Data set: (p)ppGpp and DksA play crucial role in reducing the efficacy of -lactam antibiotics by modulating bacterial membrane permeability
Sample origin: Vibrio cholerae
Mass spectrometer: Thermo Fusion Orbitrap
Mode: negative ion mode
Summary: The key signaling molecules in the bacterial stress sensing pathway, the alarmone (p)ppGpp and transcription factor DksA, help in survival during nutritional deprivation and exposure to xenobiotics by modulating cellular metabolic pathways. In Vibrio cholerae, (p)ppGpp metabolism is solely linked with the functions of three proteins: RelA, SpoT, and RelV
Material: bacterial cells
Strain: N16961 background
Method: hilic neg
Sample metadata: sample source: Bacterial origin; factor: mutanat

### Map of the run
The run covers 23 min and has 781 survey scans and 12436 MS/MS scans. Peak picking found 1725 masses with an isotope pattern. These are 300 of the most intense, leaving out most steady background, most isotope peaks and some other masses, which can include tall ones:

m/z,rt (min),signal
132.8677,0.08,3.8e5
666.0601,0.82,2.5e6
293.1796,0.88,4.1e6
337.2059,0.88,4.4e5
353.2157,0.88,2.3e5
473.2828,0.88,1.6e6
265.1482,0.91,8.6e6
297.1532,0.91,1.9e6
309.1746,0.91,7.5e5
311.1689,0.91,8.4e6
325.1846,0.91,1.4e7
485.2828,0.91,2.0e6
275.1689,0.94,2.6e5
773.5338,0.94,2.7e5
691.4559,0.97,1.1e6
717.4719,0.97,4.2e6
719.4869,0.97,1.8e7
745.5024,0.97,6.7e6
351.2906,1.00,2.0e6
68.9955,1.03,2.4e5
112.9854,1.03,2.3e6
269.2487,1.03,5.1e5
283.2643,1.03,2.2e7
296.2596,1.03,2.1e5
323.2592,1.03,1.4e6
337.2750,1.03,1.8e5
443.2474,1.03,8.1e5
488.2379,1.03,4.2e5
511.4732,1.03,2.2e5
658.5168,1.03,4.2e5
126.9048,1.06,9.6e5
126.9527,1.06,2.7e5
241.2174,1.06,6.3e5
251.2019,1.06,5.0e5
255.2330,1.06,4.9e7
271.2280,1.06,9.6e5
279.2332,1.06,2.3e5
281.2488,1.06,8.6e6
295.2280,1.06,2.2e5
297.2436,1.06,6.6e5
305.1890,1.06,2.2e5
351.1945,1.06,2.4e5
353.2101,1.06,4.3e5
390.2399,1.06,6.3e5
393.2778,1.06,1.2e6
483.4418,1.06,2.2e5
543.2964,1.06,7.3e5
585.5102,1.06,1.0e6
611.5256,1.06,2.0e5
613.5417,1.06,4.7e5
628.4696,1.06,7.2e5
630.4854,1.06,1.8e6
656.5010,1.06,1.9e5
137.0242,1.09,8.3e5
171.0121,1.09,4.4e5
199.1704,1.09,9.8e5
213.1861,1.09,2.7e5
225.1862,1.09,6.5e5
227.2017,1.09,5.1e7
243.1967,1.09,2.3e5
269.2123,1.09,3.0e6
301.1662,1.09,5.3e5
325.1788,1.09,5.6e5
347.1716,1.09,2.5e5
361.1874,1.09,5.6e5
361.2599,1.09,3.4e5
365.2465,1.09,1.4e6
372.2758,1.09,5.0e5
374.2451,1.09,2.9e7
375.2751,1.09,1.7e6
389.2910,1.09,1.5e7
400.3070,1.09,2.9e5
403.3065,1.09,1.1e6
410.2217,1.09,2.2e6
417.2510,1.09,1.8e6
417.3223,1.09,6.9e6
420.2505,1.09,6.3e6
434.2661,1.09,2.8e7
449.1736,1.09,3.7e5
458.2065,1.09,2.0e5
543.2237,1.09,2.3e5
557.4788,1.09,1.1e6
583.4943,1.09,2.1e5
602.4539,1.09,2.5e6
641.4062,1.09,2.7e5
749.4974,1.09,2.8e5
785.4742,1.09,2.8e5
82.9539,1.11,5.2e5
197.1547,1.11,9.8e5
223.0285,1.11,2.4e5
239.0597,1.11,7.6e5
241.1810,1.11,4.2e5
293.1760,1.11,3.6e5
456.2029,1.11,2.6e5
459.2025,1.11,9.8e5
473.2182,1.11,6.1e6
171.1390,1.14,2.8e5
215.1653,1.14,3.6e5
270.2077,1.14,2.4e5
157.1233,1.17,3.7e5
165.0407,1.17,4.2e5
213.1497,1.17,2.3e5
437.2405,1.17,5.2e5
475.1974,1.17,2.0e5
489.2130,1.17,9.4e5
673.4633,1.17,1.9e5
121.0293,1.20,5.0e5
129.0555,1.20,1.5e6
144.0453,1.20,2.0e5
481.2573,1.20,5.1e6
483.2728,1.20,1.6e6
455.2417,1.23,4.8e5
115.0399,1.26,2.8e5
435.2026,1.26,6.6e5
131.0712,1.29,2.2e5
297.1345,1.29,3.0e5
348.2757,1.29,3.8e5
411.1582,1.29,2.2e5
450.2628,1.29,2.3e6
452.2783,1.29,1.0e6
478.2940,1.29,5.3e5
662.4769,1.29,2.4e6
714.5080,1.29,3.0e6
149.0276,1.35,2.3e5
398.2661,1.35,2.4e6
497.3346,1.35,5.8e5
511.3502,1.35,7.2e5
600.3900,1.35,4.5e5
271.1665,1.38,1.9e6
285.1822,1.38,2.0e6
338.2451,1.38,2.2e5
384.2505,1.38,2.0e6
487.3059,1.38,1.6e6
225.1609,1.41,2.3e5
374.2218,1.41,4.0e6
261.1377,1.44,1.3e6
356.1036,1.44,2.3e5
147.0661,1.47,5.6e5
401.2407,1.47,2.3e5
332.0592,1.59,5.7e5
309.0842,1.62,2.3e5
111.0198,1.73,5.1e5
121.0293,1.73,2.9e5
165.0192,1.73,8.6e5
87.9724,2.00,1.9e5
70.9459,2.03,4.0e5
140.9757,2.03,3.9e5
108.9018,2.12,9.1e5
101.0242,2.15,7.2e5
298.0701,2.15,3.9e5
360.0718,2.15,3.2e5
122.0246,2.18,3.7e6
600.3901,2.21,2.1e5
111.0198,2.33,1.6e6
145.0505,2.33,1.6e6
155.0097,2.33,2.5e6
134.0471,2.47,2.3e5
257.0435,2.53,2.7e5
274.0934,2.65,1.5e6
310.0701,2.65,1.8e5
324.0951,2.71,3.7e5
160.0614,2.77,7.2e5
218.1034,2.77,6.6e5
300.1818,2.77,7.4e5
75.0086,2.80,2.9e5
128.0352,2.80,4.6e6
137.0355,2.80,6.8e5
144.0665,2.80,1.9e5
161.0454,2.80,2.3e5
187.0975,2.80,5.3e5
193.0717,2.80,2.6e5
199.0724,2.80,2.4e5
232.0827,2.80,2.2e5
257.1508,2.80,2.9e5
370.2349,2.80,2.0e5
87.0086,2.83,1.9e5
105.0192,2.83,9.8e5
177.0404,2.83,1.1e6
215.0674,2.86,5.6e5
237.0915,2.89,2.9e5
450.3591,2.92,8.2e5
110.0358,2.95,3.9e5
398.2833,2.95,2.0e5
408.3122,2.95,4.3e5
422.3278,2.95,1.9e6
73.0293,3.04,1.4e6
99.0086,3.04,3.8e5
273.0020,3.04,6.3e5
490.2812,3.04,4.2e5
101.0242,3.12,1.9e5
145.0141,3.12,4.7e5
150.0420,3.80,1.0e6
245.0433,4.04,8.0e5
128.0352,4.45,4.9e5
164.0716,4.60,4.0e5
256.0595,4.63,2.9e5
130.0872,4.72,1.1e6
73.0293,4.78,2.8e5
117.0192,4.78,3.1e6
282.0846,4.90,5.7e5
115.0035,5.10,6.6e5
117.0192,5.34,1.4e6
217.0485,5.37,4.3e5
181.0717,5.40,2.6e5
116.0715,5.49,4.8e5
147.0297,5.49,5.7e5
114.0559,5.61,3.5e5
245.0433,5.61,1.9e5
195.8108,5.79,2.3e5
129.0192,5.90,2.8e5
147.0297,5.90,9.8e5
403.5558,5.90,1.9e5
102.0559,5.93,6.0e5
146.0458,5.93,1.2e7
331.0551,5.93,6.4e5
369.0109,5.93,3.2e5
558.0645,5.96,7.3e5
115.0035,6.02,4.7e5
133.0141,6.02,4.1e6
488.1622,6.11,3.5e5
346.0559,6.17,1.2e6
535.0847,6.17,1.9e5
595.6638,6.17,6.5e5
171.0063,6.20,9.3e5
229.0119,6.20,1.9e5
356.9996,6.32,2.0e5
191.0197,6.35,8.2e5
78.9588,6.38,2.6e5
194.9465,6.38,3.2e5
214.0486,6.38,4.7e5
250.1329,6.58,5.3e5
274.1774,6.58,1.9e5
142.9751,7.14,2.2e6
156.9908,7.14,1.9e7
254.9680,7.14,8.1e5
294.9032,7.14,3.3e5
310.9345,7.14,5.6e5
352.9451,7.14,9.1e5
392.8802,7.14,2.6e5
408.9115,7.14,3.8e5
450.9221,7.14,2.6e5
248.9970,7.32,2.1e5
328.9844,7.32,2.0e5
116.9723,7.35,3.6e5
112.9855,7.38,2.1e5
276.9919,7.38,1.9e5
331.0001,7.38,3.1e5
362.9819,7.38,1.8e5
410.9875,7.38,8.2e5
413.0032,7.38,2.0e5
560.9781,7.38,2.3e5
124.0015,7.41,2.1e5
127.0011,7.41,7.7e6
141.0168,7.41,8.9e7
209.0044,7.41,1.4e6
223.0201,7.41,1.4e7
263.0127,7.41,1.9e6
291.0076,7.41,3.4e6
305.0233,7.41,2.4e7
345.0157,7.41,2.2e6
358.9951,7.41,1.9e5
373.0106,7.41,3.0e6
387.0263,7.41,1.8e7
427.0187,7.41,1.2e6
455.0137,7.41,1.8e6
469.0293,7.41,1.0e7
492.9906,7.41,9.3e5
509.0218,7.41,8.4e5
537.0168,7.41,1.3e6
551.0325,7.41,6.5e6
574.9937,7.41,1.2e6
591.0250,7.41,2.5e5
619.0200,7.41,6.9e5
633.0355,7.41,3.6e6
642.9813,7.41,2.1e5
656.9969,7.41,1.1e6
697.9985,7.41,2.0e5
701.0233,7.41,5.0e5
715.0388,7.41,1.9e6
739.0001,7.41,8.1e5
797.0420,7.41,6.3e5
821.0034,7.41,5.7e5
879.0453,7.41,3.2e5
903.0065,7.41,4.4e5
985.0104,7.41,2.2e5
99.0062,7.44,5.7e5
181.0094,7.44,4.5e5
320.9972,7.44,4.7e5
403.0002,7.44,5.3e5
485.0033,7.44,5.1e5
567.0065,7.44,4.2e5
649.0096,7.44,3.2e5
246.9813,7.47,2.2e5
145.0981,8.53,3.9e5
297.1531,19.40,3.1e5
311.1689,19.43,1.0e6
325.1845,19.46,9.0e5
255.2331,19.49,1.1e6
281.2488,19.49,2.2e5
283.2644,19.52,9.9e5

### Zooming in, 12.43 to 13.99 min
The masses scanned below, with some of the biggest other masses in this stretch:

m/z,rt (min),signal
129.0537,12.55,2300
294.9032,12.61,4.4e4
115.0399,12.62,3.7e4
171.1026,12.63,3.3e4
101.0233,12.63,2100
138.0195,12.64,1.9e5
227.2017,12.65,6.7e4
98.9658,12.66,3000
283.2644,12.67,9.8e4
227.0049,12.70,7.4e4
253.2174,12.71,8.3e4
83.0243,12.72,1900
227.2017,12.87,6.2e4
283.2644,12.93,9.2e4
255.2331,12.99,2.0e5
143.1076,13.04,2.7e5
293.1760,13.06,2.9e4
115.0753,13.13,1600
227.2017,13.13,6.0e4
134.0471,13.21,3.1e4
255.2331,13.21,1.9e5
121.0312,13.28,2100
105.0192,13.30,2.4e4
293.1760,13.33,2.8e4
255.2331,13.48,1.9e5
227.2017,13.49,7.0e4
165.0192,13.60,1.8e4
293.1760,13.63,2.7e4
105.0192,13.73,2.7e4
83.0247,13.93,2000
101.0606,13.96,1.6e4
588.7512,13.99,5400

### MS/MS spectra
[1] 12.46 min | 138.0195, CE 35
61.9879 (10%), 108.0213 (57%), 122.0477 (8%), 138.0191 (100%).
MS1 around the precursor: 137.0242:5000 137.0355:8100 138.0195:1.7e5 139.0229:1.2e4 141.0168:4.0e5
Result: Ion formula C6H4NO3-; adduct and structure open.

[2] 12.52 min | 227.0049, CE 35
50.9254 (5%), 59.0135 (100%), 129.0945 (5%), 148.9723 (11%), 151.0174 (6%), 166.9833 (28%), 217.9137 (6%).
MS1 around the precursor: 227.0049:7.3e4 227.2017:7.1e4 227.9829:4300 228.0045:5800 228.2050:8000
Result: Tentative formulas, best first: C6H11O5S2- 0.20. The spectrum may be mixed.

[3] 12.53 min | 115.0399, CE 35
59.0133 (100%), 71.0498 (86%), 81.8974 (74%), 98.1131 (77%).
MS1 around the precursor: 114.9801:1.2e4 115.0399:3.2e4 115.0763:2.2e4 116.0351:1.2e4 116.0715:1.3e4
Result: Likely formula C5H8O3 ([M-H]-, ion C5H7O3-). Estimated probability 0.74. The spectrum may be mixed.
Possible structures for C5H8O3 [M-H]- (probability):
  5-oxopentanoate, O=CCCCC(=O)O 0.25
  2-(1-hydroxycyclopropyl)acetic acid, O=C(O)CC1(O)CC1 0.09
  Ethyl pyruvate, CCOC(=O)C(C)=O 0.06
  other 0.60
Peak formulas, by exact mass:
  71.0498 C4H7O- (loss of CO2)
  59.0133 C2H3O2- (loss of C3H4O)

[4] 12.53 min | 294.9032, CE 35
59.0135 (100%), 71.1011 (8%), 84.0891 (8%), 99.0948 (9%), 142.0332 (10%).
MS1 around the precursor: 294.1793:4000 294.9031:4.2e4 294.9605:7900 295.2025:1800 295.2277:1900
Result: Likely salt cluster ion: C4H6O8ClK2-. A better scan would help confirm this. Estimated probability 0.95.

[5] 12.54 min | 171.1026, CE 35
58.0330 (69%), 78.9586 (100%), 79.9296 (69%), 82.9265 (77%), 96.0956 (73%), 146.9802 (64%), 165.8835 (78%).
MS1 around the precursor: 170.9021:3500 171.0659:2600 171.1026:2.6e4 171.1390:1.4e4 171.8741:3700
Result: Ion formula C9H15O3-; adduct and structure open. Some main peaks are unassigned, so the spectrum may be mixed.

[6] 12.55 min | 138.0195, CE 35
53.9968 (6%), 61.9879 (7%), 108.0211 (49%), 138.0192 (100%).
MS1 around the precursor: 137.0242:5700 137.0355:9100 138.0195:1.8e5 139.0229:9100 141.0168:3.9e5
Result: Ion formula C6H4NO3-; adduct and structure open.

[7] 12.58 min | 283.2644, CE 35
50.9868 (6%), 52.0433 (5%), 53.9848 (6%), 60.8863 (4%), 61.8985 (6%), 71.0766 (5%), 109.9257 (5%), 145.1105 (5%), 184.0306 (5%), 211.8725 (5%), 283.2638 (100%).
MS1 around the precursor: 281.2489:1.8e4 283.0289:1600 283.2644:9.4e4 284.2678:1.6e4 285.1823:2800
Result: Ion formula probably C18H35O2-.

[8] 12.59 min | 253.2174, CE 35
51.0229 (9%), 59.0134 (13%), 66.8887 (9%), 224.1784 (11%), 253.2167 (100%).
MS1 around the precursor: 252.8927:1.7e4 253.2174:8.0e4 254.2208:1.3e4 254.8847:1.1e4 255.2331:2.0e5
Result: Ion formula C16H29O2-; adduct and structure open. Estimated probability 1.00.
Possible structures for C16H30O2 [M-H]- (probability):
  11Z-Tetradecenyl acetate, CCC=CCCCCCCCCCCOC(C)=O 0.25
  other 0.75
Peak formulas, by exact mass:
  253.2167 C16H29O2- precursor
  59.0134 C2H3O2- (loss of C14H26)
  51.0229 C4H3-

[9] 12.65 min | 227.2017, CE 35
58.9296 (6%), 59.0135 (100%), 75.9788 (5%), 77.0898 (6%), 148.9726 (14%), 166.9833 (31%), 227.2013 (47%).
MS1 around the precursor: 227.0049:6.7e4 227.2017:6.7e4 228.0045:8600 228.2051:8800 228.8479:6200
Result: Likely formula C14H28O2 ([M-H]-, ion C14H27O2-). Estimated probability 0.94. Likely class: Fatty Acyls.
Possible structures for C14H28O2 [M-H]- (probability):
  Dodecyl acetate, CCCCCCCCCCCCOC(C)=O 0.11
  Myristic acid, CCCCCCCCCCCCCC(=O)O 0.10
  other 0.79
Peak formulas, by exact mass:
  227.2013 C14H27O2- precursor
  59.0135 C2H3O2- (loss of C12H24)

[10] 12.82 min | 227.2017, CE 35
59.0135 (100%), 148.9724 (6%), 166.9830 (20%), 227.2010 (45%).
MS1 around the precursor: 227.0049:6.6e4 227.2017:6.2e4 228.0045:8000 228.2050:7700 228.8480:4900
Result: Likely formula C14H28O2 ([M-H]-, ion C14H27O2-). Estimated probability 0.94.
Possible structures for C14H28O2 [M-H]- (probability):
  Dodecyl acetate, CCCCCCCCCCCCOC(C)=O 0.11
  Myristic acid, CCCCCCCCCCCCCC(=O)O 0.10
  other 0.79
Peak formulas, by exact mass:
  227.2010 C14H27O2- precursor
  59.0135 C2H3O2- (loss of C12H24)

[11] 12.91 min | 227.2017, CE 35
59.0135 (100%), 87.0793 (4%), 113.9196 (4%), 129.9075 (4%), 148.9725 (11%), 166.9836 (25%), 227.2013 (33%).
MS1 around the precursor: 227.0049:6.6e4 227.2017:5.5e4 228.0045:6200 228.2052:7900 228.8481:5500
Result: Likely formula C14H28O2 ([M-H]-, ion C14H27O2-). Estimated probability 0.94.
Possible structures for C14H28O2 [M-H]- (probability):
  Dodecyl acetate, CCCCCCCCCCCCOC(C)=O 0.11
  Myristic acid, CCCCCCCCCCCCCC(=O)O 0.10
  other 0.79
Peak formulas, by exact mass:
  227.2013 C14H27O2- precursor
  59.0135 C2H3O2- (loss of C12H24)

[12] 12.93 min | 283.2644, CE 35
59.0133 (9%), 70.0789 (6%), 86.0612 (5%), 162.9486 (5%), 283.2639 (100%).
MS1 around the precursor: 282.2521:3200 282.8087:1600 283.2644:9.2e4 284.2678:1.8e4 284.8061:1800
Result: Ion formula C18H35O2-; adduct and structure open. Estimated probability 1.00.
Possible structures for C18H36O2 [M-H]- (probability):
  Palmityl acetate, CCCCCCCCCCCCCCCCOC(C)=O 0.25
  octadec-9-ene-1,2-diol, CCCCCCCCC=CCCCCCCC(O)CO 0.03
  other 0.72
Peak formulas, by exact mass:
  283.2639 C18H35O2- precursor
  59.0133 C2H3O2-

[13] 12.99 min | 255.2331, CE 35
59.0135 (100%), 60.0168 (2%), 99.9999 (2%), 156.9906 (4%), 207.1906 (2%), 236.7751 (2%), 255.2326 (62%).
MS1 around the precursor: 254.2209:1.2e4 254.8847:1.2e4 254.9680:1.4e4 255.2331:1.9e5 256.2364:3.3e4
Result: Likely formula C16H32O2 ([M-H]-, ion C16H31O2-). Estimated probability 0.94.
Peak formulas, by exact mass:
  255.2326 C16H31O2- precursor
  59.0135 C2H3O2- (loss of C14H28)

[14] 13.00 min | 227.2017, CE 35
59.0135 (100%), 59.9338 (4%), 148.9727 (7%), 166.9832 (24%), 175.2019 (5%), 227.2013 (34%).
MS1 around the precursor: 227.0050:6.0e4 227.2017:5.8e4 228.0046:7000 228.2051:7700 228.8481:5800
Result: Likely formula C14H28O2 ([M-H]-, ion C14H27O2-). Estimated probability 0.94. Likely class: Fatty Acyls.
Possible structures for C14H28O2 [M-H]- (probability):
  Dodecyl acetate, CCCCCCCCCCCCOC(C)=O 0.11
  Myristic acid, CCCCCCCCCCCCCC(=O)O 0.10
  other 0.79
Peak formulas, by exact mass:
  227.2013 C14H27O2- precursor
  59.0135 C2H3O2- (loss of C12H24)

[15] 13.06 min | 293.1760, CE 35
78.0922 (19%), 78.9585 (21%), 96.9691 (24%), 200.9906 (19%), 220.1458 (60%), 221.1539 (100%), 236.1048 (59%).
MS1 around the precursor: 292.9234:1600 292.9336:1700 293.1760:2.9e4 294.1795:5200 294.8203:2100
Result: Ion formula C17H25O4-; adduct and structure open. Estimated probability 1.00.
Peak formulas, by exact mass:
  236.1048 C13H16O4-•
  221.1539 C14H21O2- (loss of C3H4O2)
  220.1458 C14H20O2-•

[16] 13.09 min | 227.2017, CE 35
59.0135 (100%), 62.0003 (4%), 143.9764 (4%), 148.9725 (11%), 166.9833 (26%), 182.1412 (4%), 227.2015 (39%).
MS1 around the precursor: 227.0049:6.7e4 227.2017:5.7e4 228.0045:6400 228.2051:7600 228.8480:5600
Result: Likely formula C14H28O2 ([M-H]-, ion C14H27O2-). Estimated probability 0.94.
Possible structures for C14H28O2 [M-H]- (probability):
  Dodecyl acetate, CCCCCCCCCCCCOC(C)=O 0.11
  Myristic acid, CCCCCCCCCCCCCC(=O)O 0.10
  other 0.79
Peak formulas, by exact mass:
  227.2015 C14H27O2- precursor
  59.0135 C2H3O2- (loss of C12H24)

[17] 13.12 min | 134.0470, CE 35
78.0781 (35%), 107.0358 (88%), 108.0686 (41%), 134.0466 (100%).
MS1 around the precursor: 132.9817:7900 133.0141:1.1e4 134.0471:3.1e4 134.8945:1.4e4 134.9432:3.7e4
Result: Ion formula C5H4N5-; adduct and structure open. Estimated probability 0.98.
Peak formulas, by exact mass:
  134.0466 C5H4N5- precursor
  107.0358 C4H3N4- (loss of HCN)

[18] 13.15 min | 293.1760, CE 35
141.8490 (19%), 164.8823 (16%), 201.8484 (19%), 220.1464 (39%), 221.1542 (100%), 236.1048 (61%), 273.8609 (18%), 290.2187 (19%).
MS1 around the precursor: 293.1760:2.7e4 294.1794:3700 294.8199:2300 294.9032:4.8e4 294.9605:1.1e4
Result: Ion formula C17H25O4-; adduct and structure open. Estimated probability 1.00.
Peak formulas, by exact mass:
  236.1048 C13H16O4-•
  221.1542 C14H21O2- (loss of C3H4O2)
  220.1464 C14H20O2-•

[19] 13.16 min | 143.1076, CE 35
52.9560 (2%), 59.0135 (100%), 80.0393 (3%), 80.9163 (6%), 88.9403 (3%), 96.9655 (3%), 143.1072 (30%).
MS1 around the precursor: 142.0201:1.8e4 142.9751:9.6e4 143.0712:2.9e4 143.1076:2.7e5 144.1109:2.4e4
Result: Likely formula C8H16O2 ([M-H]-, ion C8H15O2-). Estimated probability 0.96.
Possible structures for C8H16O2 [M-H]- (probability):
  Hexyl acetate, CCCCCCOC(C)=O 0.25
  other 0.75
Peak formulas, by exact mass:
  143.1072 C8H15O2- precursor
  59.0135 C2H3O2- (loss of C6H12)

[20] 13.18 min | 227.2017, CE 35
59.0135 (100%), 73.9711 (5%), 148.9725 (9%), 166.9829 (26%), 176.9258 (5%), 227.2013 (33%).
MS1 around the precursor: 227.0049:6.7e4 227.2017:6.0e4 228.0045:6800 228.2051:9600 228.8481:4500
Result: Likely formula C14H28O2 ([M-H]-, ion C14H27O2-). Estimated probability 0.94.
Possible structures for C14H28O2 [M-H]- (probability):
  Dodecyl acetate, CCCCCCCCCCCCOC(C)=O 0.11
  Myristic acid, CCCCCCCCCCCCCC(=O)O 0.10
  other 0.79
Peak formulas, by exact mass:
  227.2013 C14H27O2- precursor
  59.0135 C2H3O2- (loss of C12H24)

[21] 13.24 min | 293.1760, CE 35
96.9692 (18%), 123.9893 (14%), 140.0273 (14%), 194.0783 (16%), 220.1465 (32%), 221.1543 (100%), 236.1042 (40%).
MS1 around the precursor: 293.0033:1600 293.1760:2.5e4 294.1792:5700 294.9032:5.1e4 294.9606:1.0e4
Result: Ion formula C17H25O4-; adduct and structure open. Estimated probability 1.00.
Peak formulas, by exact mass:
  236.1042 C13H16O4-•
  221.1543 C14H21O2- (loss of C3H4O2)
  220.1465 C14H20O2-•

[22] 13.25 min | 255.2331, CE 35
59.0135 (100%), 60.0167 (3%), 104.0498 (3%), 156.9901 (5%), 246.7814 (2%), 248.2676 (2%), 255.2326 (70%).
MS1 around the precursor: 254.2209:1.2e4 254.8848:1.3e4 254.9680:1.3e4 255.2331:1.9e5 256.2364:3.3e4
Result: Likely formula C16H32O2 ([M-H]-, ion C16H31O2-). Estimated probability 0.94. Likely class: Fatty Acyls.
Peak formulas, by exact mass:
  255.2326 C16H31O2- precursor
  59.0135 C2H3O2- (loss of C14H28)

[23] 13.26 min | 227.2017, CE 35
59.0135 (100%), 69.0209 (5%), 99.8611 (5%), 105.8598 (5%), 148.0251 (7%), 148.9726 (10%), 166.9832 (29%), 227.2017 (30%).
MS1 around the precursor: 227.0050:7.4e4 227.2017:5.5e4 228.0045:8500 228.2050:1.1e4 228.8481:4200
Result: Likely formula C14H28O2 ([M-H]-, ion C14H27O2-). Estimated probability 0.93. Likely class: Fatty Acyls.
Possible structures for C14H28O2 [M-H]- (probability):
  Dodecyl acetate, CCCCCCCCCCCCOC(C)=O 0.11
  Myristic acid, CCCCCCCCCCCCCC(=O)O 0.10
  other 0.79
Peak formulas, by exact mass:
  227.2017 C14H27O2- precursor
  59.0135 C2H3O2- (loss of C12H24)

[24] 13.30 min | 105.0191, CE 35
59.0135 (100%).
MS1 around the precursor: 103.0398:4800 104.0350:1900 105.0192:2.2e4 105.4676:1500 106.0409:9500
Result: Ion formula C3H5O4-; adduct and structure open. Estimated probability 1.00.
Peak formulas, by exact mass:
  59.0135 C2H3O2- (loss of CH2O2)

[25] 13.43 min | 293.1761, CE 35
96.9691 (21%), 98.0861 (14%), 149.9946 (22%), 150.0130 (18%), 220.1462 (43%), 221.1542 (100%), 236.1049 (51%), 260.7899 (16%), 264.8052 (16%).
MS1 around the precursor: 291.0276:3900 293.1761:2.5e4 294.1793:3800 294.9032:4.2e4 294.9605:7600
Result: Ion formula C17H25O4-; adduct and structure open. Estimated probability 1.00.
Peak formulas, by exact mass:
  236.1049 C13H16O4-•
  221.1542 C14H21O2- (loss of C3H4O2)
  220.1462 C14H20O2-•

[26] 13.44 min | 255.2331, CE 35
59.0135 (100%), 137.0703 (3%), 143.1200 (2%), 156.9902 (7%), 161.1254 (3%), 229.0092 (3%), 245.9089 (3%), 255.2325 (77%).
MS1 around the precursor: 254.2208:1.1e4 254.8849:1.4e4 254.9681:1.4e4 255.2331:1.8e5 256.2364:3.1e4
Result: Ion formula C16H31O2-; adduct and structure open. Estimated probability 1.00.
Possible structures for C16H32O2 [M-H]- (probability):
  Tetradecyl acetate, CCCCCCCCCCCCCCOC(C)=O 0.14
  tetradecan-2-yl acetate, CCCCCCCCCCCCC(C)OC(C)=O 0.04
  tetradecan-5-yl acetate, CCCCCCCCCC(CCCC)OC(C)=O 0.03
  other 0.79
Peak formulas, by exact mass:
  255.2325 C16H31O2- precursor
  59.0135 C2H3O2- (loss of C14H28)

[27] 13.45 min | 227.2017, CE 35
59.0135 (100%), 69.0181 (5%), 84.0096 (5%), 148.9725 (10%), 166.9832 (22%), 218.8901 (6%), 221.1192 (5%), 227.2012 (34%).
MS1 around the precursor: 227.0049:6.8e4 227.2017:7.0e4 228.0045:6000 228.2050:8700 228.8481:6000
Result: Likely formula C14H28O2 ([M-H]-, ion C14H27O2-). Estimated probability 0.93.
Possible structures for C14H28O2 [M-H]- (probability):
  Dodecyl acetate, CCCCCCCCCCCCOC(C)=O 0.11
  Myristic acid, CCCCCCCCCCCCCC(=O)O 0.10
  other 0.79
Peak formulas, by exact mass:
  227.2012 C14H27O2- precursor
  59.0135 C2H3O2- (loss of C12H24)

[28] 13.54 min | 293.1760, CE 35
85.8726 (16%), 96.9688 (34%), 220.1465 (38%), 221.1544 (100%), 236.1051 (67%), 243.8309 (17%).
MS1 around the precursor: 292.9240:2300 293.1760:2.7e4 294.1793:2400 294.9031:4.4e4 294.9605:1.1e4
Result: Ion formula C17H25O4-; adduct and structure open. Estimated probability 1.00.
Peak formulas, by exact mass:
  236.1051 C13H16O4-•
  221.1544 C14H21O2- (loss of C3H4O2)
  220.1465 C14H20O2-•

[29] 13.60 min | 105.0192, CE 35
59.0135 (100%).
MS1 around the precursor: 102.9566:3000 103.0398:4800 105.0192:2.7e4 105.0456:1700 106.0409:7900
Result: Ion formula C3H5O4-; adduct and structure open. Estimated probability 1.00.
Peak formulas, by exact mass:
  59.0135 C2H3O2- (loss of CH2O2)

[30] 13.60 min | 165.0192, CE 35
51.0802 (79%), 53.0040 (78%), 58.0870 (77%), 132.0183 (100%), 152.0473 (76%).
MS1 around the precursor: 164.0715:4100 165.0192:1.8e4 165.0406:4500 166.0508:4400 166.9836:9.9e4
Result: Ion formula probably C8H5O4-. Some main peaks are unassigned, so the spectrum may be mixed.

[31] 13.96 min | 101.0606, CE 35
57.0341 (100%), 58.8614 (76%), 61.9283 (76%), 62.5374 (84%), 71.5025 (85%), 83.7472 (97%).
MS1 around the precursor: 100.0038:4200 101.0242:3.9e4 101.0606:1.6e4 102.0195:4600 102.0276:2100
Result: Ion formula C5H9O2-; adduct and structure open. A better scan would help confirm this. Some main peaks are unassigned, so the spectrum may be mixed. The spectrum may be mixed.

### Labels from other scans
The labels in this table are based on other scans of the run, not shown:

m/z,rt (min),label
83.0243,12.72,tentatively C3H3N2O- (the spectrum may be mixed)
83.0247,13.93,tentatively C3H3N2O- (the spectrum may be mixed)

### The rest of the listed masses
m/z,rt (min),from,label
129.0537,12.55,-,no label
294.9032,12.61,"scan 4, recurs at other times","probably a salt cluster ion (perhaps background, or a peak's tail)"
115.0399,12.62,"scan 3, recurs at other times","probably C5H8O3 [M-H]- (the spectrum may be mixed) (perhaps background, or a peak's tail)"
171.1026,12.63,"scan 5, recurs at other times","probably C9H15O3- (the spectrum may be mixed) (perhaps background, or a peak's tail)"
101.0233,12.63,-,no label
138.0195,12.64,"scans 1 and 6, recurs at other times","probably C6H4NO3- (perhaps background, or a peak's tail)"
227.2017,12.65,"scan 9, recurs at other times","probably C14H28O2 [M-H]- (perhaps background, or a peak's tail)"
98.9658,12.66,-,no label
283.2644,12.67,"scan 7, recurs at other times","tentatively C18H35O2- (perhaps background, or a peak's tail)"
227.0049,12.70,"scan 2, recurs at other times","no label (perhaps background, or a peak's tail)"
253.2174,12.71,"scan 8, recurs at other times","C16H29O2- (perhaps background, or a peak's tail)"
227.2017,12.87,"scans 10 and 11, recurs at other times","probably C14H28O2 [M-H]- (perhaps background, or a peak's tail)"
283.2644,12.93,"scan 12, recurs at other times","C18H35O2- (perhaps background, or a peak's tail)"
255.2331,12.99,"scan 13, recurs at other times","probably C16H32O2 [M-H]- (perhaps background, or a peak's tail)"
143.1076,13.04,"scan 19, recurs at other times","probably C8H16O2 [M-H]- (perhaps background, or a peak's tail)"
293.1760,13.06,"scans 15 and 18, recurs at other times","C17H25O4- (perhaps background, or a peak's tail)"
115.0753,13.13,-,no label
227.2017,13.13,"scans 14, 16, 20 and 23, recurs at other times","probably C14H28O2 [M-H]- (perhaps background, or a peak's tail)"
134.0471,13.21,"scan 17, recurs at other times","C5H4N5- (perhaps background, or a peak's tail)"
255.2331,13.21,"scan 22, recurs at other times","probably C16H32O2 [M-H]- (perhaps background, or a peak's tail)"
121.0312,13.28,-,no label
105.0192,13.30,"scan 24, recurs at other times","C3H5O4- (perhaps background, or a peak's tail)"
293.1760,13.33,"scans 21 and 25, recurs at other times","C17H25O4- (perhaps background, or a peak's tail)"
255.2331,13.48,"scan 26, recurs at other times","C16H31O2- (perhaps background, or a peak's tail)"
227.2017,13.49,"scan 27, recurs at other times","probably C14H28O2 [M-H]- (perhaps background, or a peak's tail)"
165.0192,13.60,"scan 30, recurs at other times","tentatively C8H5O4- (the spectrum may be mixed) (perhaps background, or a peak's tail)"
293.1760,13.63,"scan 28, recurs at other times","C17H25O4- (perhaps background, or a peak's tail)"
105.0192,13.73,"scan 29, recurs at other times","C3H5O4- (perhaps background, or a peak's tail)"
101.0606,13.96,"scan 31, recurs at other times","probably C5H9O2- (the spectrum may be mixed) (perhaps background, or a peak's tail)"
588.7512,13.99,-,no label